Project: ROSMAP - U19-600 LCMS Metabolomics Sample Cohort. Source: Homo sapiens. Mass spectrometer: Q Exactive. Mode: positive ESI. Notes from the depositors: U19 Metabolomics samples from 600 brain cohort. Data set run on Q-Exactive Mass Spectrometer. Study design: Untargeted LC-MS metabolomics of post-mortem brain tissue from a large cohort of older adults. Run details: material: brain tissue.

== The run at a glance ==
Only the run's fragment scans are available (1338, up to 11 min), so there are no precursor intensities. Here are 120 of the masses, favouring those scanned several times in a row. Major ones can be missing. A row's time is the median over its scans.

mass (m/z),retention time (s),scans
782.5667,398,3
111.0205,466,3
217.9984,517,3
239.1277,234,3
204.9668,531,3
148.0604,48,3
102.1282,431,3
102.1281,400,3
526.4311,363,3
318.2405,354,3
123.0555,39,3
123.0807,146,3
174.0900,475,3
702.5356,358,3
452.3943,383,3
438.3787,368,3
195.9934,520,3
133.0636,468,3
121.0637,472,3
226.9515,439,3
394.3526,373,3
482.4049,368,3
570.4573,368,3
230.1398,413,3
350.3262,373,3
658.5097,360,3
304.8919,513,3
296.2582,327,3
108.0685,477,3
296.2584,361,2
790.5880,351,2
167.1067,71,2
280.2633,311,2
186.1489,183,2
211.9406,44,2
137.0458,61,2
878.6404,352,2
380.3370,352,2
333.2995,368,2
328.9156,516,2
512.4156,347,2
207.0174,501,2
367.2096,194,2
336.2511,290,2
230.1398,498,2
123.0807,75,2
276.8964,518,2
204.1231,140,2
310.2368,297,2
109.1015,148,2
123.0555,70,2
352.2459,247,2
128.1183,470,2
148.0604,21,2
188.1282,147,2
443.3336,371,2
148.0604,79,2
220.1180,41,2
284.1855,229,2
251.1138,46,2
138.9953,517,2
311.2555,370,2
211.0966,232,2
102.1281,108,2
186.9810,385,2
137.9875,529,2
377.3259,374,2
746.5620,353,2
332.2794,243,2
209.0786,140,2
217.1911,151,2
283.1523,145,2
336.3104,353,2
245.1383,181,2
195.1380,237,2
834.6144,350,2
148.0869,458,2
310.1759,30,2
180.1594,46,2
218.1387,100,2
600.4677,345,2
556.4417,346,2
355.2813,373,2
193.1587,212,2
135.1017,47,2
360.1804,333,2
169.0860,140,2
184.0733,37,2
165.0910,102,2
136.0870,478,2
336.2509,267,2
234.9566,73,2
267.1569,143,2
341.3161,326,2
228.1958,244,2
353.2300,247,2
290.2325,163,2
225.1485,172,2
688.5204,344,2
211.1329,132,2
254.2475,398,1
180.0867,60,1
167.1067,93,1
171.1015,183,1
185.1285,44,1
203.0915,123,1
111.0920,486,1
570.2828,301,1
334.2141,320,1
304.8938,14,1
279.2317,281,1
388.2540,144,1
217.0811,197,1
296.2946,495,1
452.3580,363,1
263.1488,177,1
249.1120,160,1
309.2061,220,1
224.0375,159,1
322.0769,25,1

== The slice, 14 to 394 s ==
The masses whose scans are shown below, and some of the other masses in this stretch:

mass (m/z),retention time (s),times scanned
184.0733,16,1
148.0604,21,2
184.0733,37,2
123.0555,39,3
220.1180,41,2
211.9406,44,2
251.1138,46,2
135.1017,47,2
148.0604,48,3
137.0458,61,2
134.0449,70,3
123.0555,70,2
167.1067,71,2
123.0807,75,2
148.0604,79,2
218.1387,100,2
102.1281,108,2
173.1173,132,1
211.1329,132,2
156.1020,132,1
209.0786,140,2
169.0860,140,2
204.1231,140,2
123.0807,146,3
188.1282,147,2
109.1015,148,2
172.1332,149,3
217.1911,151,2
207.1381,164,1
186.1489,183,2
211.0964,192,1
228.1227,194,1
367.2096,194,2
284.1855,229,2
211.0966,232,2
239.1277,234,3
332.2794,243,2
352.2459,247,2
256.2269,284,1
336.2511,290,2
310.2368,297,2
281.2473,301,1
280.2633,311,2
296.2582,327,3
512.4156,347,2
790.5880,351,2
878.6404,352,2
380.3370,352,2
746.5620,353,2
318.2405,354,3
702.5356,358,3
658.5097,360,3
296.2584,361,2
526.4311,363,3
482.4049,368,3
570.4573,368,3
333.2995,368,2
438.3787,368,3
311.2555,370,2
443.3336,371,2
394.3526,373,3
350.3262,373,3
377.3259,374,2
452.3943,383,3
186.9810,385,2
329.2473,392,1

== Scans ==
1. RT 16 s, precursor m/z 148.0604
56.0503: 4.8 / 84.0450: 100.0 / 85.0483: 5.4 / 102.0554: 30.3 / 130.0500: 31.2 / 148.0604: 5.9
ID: [M+H]+ of glutamic acid (C5H9NO4); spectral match. NC(CCC(=O)O)C(=O)O. Belongs to Organic acids and derivatives / Carboxylic acids and derivatives.
Fragment ions: 148.0604 precursor; 130.0500 C5H8NO3+ loss of H2O; 102.0554 C4H8NO2+ loss of CH2O2; 84.0450 C4H6NO+ loss of CH2O2 + H2O; 56.0503 C3H6N+ loss of C2H4O4

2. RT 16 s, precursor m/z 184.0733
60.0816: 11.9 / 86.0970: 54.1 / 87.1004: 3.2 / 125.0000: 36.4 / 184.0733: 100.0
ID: Level 2: Phosphocholine | C5H15NO4P | [M]+ | C[N+](C)(C)CCOP(=O)(O)O. Class: Organonitrogen compounds.
Fragment ions: 184.0733 precursor; 125.0000 C2H6O4P+ loss of C3H9N; 86.0970 C5H12N+ loss of H3PO4; 60.0816 C3H10N+ protonated trimethylamine

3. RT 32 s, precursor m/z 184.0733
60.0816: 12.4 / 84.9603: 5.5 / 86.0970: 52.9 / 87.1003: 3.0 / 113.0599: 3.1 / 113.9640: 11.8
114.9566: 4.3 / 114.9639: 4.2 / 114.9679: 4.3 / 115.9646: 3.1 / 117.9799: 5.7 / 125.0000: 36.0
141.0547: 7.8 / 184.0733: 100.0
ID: Ion formula C5H15NO4P+; adduct and structure open. Class: Organonitrogen compounds.
Fragment ions: 184.0733 precursor; 125.0000 C2H6O4P+ loss of C3H9N; 86.0970 C5H12N+ loss of H3PO4; 60.0816 C3H10N+

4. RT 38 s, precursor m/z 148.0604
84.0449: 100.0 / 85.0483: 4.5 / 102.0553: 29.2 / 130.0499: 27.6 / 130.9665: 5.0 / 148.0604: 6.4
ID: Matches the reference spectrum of glutamic acid. Formula C5H9NO4, ion [M+H]+, structure NC(CCC(=O)O)C(=O)O. No standard was run, so an isomer is possible. (Organic acids and derivatives > Carboxylic acids and derivatives).
Fragment ions: 148.0604 precursor; 130.0499 C5H8NO3+ loss of H2O; 102.0553 C4H8NO2+ loss of CH2O2; 84.0449 C4H6NO+ loss of CH2O2 + H2O

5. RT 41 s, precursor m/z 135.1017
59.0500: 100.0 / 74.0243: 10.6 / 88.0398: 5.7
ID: Ion C6H15O3+, likely [M+H]+ of C6H14O3; structure open. Class: Organooxygen compounds.
Fragment ions: 59.0500 C3H7O+ loss of C3H8O2

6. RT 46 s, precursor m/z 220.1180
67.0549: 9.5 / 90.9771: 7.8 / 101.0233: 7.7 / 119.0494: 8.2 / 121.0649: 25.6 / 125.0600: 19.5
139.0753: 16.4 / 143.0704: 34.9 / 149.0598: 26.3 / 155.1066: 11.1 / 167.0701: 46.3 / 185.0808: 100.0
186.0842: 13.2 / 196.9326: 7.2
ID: Ion C9H18NO5+, likely [M+NH4]+ of C9H14O5; structure open.
Ranked candidates for C9H14O5 [M+NH4]+: 3-hydroxy-4-(6-oxooxan-2-yl)butanoic acid, O=C(O)CC(O)CC1CCCC(=O)O1: 4%; 4-oxononanedioic acid, O=C(O)CCCCC(=O)CCC(=O)O: 4%; O=C(O)CCC1CCC(CC(=O)O)O1 (in silico): 3%; something else: 89%
Fragment ions: 185.0808 C9H13O4+ loss of H2O + NH3; 167.0701 C9H11O3+ loss of 2 H2O + NH3; 149.0598 C9H9O2+; 143.0704 C7H11O3+ loss of C2H7NO2; 139.0753 C8H11O2+; 125.0600 C7H9O2+; 121.0649 C8H9O+; 119.0494 C8H7O+; 101.0233 C4H5O3+; 67.0549 C5H7+

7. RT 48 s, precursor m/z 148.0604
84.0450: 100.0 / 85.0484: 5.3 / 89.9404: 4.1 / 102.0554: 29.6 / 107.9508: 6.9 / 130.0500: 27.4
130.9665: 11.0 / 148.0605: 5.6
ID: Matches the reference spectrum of glutamic acid. Formula C5H9NO4, ion [M+H]+, structure NC(CCC(=O)O)C(=O)O. (Organic acids and derivatives > Carboxylic acids and derivatives).
Fragment ions: 148.0605 precursor; 130.0500 C5H8NO3+ loss of H2O; 102.0554 C4H8NO2+ loss of CH2O2; 84.0450 C4H6NO+ loss of CH2O2 + H2O

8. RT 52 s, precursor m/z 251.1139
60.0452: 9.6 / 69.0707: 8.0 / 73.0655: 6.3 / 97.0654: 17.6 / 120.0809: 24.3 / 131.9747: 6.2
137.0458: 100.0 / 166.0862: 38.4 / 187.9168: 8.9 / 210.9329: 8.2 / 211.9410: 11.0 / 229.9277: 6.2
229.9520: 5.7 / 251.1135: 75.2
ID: Ion C11H15N4O3+, likely [M+H]+ of C11H14N4O3; structure open.
Ranked candidates for C11H14N4O3 [M+H]+: O=C(O)CCCCCn1cnc2c(=O)[nH]cnc21 (in silico): 16%; Aristeromycin M, CC1CC(n2cnc3c(=O)[nH]cnc32)C(O)C1O: 9%; something else: 75%
Fragment ions: 251.1135 precursor; 166.0862 C9H12NO2+ loss of C2H3N3O; 137.0458 C5H5N4O+; 120.0809 C8H10N+; 97.0654 C6H9O+; 73.0655 C4H9O+; 69.0707 C5H9+; 60.0452 C2H6NO+

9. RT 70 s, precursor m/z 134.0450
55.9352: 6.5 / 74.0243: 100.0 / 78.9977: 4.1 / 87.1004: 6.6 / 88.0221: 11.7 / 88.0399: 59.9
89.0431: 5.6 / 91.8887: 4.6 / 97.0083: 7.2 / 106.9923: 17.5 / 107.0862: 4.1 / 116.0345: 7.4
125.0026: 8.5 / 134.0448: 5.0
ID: C4H7NO4, seen as [M+H]+; assigned to Aspartic acid, NC(CC(=O)O)C(=O)O. Class: Carboxylic acids and derivatives.
Ranked candidates for C4H7NO4 [M+H]+: Aspartic acid, NC(CC(=O)O)C(=O)O: 94%; something else: 6%
Fragment ions: 134.0448 precursor; 116.0345 C4H6NO3+ loss of H2O; 88.0399 C3H6NO2+ loss of CH2O2; 74.0243 C2H4NO2+ loss of C2H4O2

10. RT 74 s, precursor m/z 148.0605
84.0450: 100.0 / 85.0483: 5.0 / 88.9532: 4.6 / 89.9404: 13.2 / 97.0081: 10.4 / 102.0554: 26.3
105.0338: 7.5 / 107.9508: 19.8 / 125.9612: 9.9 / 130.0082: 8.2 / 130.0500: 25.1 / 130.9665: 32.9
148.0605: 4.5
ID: C5H9NO4, seen as [M+H]+; assigned to glutamic acid, NC(CCC(=O)O)C(=O)O. Class: Carboxylic acids and derivatives.
Ranked candidates for C5H9NO4 [M+H]+: glutamic acid, NC(CCC(=O)O)C(=O)O: 94%; something else: 6%
Fragment ions: 148.0605 precursor; 130.0500 C5H8NO3+ loss of H2O; 102.0554 C4H8NO2+ loss of CH2O2; 84.0450 C4H6NO+ loss of CH2O2 + H2O

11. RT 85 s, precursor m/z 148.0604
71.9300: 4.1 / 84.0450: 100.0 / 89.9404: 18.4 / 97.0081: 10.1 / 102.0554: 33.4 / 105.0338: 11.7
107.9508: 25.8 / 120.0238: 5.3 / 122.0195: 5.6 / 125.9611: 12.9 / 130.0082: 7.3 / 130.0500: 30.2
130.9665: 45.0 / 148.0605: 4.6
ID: C5H9NO4, seen as [M+H]+; assigned to glutamic acid, NC(CCC(=O)O)C(=O)O. Class: Carboxylic acids and derivatives.
Ranked candidates for C5H9NO4 [M+H]+: glutamic acid, NC(CCC(=O)O)C(=O)O: 94%; something else: 6%
Fragment ions: 148.0605 precursor; 130.0500 C5H8NO3+ loss of H2O; 102.0554 C4H8NO2+ loss of CH2O2; 84.0450 C4H6NO+ loss of CH2O2 + H2O

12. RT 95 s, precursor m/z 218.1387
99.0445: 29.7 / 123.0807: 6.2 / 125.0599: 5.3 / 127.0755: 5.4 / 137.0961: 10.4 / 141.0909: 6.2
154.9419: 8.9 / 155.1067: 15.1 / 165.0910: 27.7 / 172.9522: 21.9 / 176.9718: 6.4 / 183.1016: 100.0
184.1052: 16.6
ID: Ion C10H20NO4+, likely [M+NH4]+ of C10H16O4; structure open.
Ranked candidates for C10H16O4 [M+NH4]+: 6,9-dioxo-decanoic acid, CC(=O)CCC(=O)CCCCC(=O)O: 17%; something else: 83%
Fragment ions: 183.1016 C10H15O3+ loss of H2O + NH3; 165.0910 C10H13O2+ loss of 2 H2O + NH3; 155.1067 C9H15O2+ loss of CH5NO2; 141.0909 C8H13O2+ loss of C2H7NO2; 137.0961 C9H13O+; 127.0755 C7H11O2+ loss of C3H9NO2; 125.0599 C7H9O2+; 123.0807 C8H11O+; 99.0445 C5H7O2+

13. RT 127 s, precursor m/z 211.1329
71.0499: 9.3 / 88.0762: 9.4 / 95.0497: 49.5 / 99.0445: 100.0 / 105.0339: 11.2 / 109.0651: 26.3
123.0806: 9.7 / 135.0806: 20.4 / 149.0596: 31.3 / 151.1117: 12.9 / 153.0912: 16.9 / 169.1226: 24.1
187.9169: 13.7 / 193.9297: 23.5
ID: Ion formula C12H19O3+; adduct and structure open.
Fragment ions: 169.1226 C10H17O2+ loss of C2H2O; 153.0912 C9H13O2+ loss of C3H6O; 151.1117 C10H15O+ loss of C2H4O2; 149.0596 C9H9O2+; 135.0806 C9H11O+ loss of C3H8O2; 123.0806 C8H11O+ loss of C4H8O2; 109.0651 C7H9O+; 105.0339 C7H5O+; 99.0445 C5H7O2+; 95.0497 C6H7O+; 71.0499 C4H7O+

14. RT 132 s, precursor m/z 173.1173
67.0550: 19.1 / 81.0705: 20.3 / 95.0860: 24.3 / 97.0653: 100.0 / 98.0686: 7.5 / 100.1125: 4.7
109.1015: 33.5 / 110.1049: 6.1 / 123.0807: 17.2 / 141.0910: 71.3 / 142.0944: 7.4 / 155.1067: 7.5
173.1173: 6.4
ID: Ion formula C9H17O3+; adduct and structure open.
Fragment ions: 173.1173 precursor; 155.1067 C9H15O2+ loss of H2O; 141.0910 C8H13O2+ loss of CH4O; 123.0807 C8H11O+; 109.1015 C8H13+ loss of CH2O2 + H2O; 97.0653 C6H9O+ loss of C3H8O2; 95.0860 C7H11+ loss of C2H6O3; 81.0705 C6H9+ loss of C3H8O3; 67.0550 C5H7+

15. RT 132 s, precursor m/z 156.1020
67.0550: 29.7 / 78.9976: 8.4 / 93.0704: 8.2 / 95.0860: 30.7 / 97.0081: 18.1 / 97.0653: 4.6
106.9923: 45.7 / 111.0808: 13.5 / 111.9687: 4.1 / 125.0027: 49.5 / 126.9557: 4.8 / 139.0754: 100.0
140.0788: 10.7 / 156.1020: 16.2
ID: Ion formula C8H14NO2+; adduct and structure open.
Fragment ions: 156.1020 precursor; 139.0754 C8H11O2+ loss of NH3; 111.0808 C7H11O+ loss of CH3NO; 97.0653 C6H9O+ loss of C2H5NO; 95.0860 C7H11+ loss of CH3NO2; 93.0704 C7H9+ loss of CH5NO2; 67.0550 C5H7+ loss of C3H7NO2

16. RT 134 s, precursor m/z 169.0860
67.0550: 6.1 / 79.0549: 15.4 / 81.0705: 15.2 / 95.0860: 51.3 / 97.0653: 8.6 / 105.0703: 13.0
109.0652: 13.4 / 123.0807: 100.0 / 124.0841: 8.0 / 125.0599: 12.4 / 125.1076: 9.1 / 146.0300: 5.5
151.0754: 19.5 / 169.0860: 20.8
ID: Ion formula C9H13O3+; adduct and structure open.
Fragment ions: 169.0860 precursor; 151.0754 C9H11O2+ loss of H2O; 125.0599 C7H9O2+ loss of C2H4O; 123.0807 C8H11O+ loss of CH2O2; 109.0652 C7H9O+ loss of C2H4O2; 105.0703 C8H9+ loss of CH2O2 + H2O; 97.0653 C6H9O+ loss of C3H4O2; 95.0860 C7H11+ loss of C2H2O3; 81.0705 C6H9+ loss of C3H4O3; 79.0549 C6H7+ loss of C3H6O3; 67.0550 C5H7+

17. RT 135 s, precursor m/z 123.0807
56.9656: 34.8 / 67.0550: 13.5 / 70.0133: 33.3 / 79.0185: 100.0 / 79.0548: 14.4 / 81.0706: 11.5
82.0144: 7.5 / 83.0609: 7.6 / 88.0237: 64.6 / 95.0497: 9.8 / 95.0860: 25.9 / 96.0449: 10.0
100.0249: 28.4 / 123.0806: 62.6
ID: Ion C8H11O+, likely [M+H]+ of C8H10O; structure open.
Fragment ions: 123.0806 precursor; 95.0860 C7H11+ loss of CO; 95.0497 C6H7O+ loss of C2H4; 81.0706 C6H9+ loss of C2H2O; 79.0548 C6H7+ loss of C2H4O; 79.0185 C5H3O+ loss of C3H8; 67.0550 C5H7+ loss of C3H4O

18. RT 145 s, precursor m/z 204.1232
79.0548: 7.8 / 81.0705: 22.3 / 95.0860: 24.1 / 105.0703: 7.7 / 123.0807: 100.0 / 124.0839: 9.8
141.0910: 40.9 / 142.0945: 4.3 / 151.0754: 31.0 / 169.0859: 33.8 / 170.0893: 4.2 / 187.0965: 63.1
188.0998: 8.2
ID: Ion formula C9H18NO4+; adduct and structure open.
Fragment ions: 187.0965 C9H15O4+ loss of NH3; 169.0859 C9H13O3+ loss of H2O + NH3; 151.0754 C9H11O2+ loss of 2 H2O + NH3; 141.0910 C8H13O2+ loss of CH5NO2; 123.0807 C8H11O+; 105.0703 C8H9+; 95.0860 C7H11+; 81.0705 C6H9+; 79.0548 C6H7+

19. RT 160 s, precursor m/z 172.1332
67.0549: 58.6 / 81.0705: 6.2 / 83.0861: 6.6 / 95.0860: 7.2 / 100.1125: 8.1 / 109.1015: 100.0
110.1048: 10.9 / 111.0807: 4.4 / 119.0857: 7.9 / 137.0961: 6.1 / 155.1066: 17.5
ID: Ion C9H18NO2+, likely [M+NH4]+ of C9H14O2; structure open.
Fragment ions: 155.1066 C9H15O2+ loss of NH3; 137.0961 C9H13O+ loss of H2O + NH3; 119.0857 C9H11+ loss of 2 H2O + NH3; 111.0807 C7H11O+ loss of C2H7NO; 109.1015 C8H13+ loss of CH5NO2; 95.0860 C7H11+ loss of C2H7NO2; 83.0861 C6H11+ loss of C3H7NO2; 81.0705 C6H9+ loss of C3H9NO2; 67.0549 C5H7+

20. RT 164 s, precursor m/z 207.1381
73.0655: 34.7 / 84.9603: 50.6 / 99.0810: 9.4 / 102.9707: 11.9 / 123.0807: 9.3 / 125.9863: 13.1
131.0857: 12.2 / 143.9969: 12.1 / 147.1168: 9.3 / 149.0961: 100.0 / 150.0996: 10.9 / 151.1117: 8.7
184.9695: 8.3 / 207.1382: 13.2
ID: Ion formula C13H19O2+; adduct and structure open. Possibly formed in the source.
Fragment ions: 207.1382 precursor; 151.1117 C10H15O+ loss of C3H4O; 149.0961 C10H13O+ loss of C3H6O; 147.1168 C11H15+ loss of C2H4O2; 131.0857 C10H11+ loss of C3H8O2; 123.0807 C8H11O+ loss of C5H8O; 99.0810 C6H11O+; 73.0655 C4H9O+

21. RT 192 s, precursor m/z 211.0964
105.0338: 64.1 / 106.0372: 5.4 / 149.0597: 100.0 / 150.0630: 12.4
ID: Likely 2-(2-Hydroxyethoxy)ethyl benzoate, O=C(OCCOCCO)c1ccccc1 (C11H14O4, [M+H]+). Class: Benzene and substituted derivatives.
Ranked candidates for C11H14O4 [M+H]+: 2-(2-Hydroxyethoxy)ethyl benzoate, O=C(OCCOCCO)c1ccccc1: 76%; something else: 24%
Fragment ions: 149.0597 C9H9O2+ (piece *CCOC(=O)c1ccccc1); 105.0338 C7H5O+ benzoyl

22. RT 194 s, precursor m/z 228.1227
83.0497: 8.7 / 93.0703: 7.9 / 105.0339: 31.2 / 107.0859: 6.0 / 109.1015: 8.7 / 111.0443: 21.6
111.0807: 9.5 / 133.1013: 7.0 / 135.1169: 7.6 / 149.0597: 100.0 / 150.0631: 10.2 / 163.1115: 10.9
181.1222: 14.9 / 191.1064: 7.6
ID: Elutes with scan 21, and together they fit one molecule, C11H14O4, as [M+H]+ there and [M+NH4]+ here. That would make the ion C11H18NO4+.
Ranked candidates for C11H14O4 [M+NH4]+: 2-(2-Hydroxyethoxy)ethyl benzoate, O=C(OCCOCCO)c1ccccc1: 44%; something else: 56%
Fragment ions: 149.0597 C9H9O2+; 135.1169 C10H15+ loss of CH3NO4; 133.1013 C10H13+ loss of CH5NO4; 111.0807 C7H11O+; 111.0443 C6H7O2+; 109.1015 C8H13+; 107.0859 C8H11+; 105.0339 C7H5O+; 93.0703 C7H9+; 83.0497 C5H7O+

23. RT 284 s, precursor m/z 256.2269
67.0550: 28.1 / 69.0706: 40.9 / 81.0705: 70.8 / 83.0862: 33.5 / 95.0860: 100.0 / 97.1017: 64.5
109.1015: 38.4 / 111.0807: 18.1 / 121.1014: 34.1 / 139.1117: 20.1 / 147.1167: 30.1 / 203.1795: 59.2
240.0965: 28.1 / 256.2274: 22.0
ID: Ion formula C15H30NO2+; adduct and structure open.
Fragment ions: 256.2274 precursor; 203.1795 C15H23+ loss of 2 H2O + NH3; 139.1117 C9H15O+; 121.1014 C9H13+; 111.0807 C7H11O+; 109.1015 C8H13+; 97.1017 C7H13+; 95.0860 C7H11+; 83.0862 C6H11+; 81.0705 C6H9+; 69.0706 C5H9+; 67.0550 C5H7+

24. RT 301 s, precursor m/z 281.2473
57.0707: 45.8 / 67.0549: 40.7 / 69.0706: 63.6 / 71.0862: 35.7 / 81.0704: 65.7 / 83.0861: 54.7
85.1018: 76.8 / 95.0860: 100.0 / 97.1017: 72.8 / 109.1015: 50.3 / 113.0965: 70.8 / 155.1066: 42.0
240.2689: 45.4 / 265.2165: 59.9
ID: Ion formula C18H33O2+; adduct and structure open.
Fragment ions: 265.2165 C17H29O2+ loss of CH4; 155.1066 C9H15O2+; 113.0965 C7H13O+; 109.1015 C8H13+; 97.1017 C7H13+; 95.0860 C7H11+; 85.1018 C6H13+; 83.0861 C6H11+; 81.0704 C6H9+; 71.0862 C5H11+; 69.0706 C5H9+; 67.0549 C5H7+; 57.0707 C4H9+

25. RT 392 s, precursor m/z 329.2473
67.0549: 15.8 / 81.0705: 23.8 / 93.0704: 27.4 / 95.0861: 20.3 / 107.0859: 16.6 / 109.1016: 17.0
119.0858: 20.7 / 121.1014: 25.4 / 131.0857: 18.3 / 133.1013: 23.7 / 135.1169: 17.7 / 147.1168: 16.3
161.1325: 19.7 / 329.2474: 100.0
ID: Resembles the [M+H-H2O]+ spectrum of FA 20:4;O (m/z 303.2319); the precursor differs by +C2H2. That gives C22H33O2+. Probably C2H2 more (two carbons and a double bond); the site is not known. Treat the relationship as a lead only.
Fragment ions: 329.2474 precursor; 161.1325 C12H17+; 147.1168 C11H15+; 135.1169 C10H15+; 133.1013 C10H13+; 131.0857 C10H11+; 121.1014 C9H13+; 119.0858 C9H11+; 109.1016 C8H13+; 107.0859 C8H11+; 95.0861 C7H11+; 93.0704 C7H9+; 81.0705 C6H9+; 67.0549 C5H7+

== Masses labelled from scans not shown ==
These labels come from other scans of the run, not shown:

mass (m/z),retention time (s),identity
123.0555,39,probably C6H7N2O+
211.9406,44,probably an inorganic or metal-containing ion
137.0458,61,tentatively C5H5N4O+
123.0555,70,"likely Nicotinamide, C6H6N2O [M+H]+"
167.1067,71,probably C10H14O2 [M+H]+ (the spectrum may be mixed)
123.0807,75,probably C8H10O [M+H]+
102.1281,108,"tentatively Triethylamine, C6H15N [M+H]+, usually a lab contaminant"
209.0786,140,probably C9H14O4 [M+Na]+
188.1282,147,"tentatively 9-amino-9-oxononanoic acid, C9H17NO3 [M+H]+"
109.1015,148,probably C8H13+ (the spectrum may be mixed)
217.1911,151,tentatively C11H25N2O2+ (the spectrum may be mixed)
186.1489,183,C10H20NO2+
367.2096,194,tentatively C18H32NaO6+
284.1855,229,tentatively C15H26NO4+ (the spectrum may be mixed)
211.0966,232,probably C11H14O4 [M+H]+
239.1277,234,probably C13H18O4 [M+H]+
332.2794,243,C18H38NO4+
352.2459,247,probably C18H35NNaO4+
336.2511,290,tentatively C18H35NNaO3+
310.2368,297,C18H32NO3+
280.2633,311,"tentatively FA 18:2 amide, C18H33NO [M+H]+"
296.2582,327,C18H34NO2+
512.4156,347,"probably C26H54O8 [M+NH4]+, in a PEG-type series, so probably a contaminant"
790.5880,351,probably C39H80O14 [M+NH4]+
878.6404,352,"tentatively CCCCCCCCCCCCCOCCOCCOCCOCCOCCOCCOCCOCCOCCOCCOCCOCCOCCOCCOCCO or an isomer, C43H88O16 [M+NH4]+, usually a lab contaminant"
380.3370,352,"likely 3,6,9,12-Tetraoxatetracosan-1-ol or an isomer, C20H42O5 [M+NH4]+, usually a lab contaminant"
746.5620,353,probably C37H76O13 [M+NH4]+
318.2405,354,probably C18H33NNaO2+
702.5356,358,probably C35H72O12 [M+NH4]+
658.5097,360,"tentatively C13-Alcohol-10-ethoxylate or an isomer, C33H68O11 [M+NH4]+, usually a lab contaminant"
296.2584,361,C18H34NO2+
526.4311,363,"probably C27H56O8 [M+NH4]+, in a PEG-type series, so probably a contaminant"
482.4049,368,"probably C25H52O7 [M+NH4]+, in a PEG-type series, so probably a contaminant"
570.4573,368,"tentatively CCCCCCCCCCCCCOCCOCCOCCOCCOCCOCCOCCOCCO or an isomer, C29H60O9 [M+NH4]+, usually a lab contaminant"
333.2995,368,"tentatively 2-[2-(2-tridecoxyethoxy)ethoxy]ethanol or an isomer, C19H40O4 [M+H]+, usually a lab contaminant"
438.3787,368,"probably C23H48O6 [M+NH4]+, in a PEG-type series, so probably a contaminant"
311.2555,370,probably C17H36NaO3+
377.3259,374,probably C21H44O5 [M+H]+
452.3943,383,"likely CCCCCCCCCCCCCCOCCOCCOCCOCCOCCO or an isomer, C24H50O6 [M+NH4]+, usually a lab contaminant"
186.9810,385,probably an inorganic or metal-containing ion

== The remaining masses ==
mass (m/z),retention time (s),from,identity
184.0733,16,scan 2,"putatively Phosphocholine, C5H15NO4P [M]+"
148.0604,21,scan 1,"putatively glutamic acid, C5H9NO4 [M+H]+"
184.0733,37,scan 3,C5H15NO4P+
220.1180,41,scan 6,probably C9H14O5 [M+NH4]+
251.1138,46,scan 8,probably C11H14N4O3 [M+H]+
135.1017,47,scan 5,probably C6H14O3 [M+H]+
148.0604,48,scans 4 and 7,"putatively glutamic acid, C5H9NO4 [M+H]+"
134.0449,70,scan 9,"Aspartic acid, C4H7NO4 [M+H]+"
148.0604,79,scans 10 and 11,"glutamic acid, C5H9NO4 [M+H]+"
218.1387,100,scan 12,probably C10H16O4 [M+NH4]+
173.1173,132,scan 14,C9H17O3+
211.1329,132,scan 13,C12H19O3+
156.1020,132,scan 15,C8H14NO2+
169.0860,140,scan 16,C9H13O3+
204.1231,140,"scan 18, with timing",probably [M+NH4]+ of the molecule that gives 209.0786 (C9H14O4)
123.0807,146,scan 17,probably C8H10O [M+H]+
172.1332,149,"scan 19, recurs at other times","probably C9H14O2 [M+NH4]+ (perhaps background, or a peak's tail)"
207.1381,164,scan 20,C13H19O2+
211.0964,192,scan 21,"likely 2-(2-Hydroxyethoxy)ethyl benzoate, C11H14O4 [M+H]+, usually a lab contaminant"
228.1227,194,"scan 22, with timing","probably [M+NH4]+ of the molecule that gives 211.0964 (likely 2-(2-Hydroxyethoxy)ethyl benzoate), usually a lab contaminant"
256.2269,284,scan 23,C15H30NO2+
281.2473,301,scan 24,C18H33O2+
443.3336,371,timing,"probably [M+Na]+ of the molecule that gives 438.3787 (C23H48O6), in a PEG-type series, so probably a contaminant"
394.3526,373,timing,probably [M+NH4]+ of the molecule that gives 377.3259 (C21H44O5)
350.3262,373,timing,"probably [M+NH4]+ of the molecule that gives 333.2995 (tentatively 2-[2-(2-tridecoxyethoxy)ethoxy]ethanol or an isomer), usually a lab contaminant"
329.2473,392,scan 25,C22H33O2+

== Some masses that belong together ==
- At 140 s, 2 masses probably come from one molecule, C9H14O4: 209.0786 [M+Na]+ and 204.1231 [M+NH4]+.
- At 192 s, 2 masses probably come from one molecule, likely 2-(2-Hydroxyethoxy)ethyl benzoate (C11H14O4), usually a lab contaminant: 211.0964 [M+H]+ and 228.1227 [M+NH4]+.
- At 368 s, 2 masses probably come from one molecule, tentatively 2-[2-(2-tridecoxyethoxy)ethoxy]ethanol or an isomer (C19H40O4), usually a lab contaminant: 333.2995 [M+H]+ and 350.3262 [M+NH4]+.
- At 368 s, 2 masses probably come from one molecule, C23H48O6, in a PEG-type series, so probably a contaminant: 438.3787 [M+NH4]+ and 443.3336 [M+Na]+.
- At 374 s, 2 masses probably come from one molecule, C21H44O5: 377.3259 [M+H]+ and 394.3526 [M+NH4]+.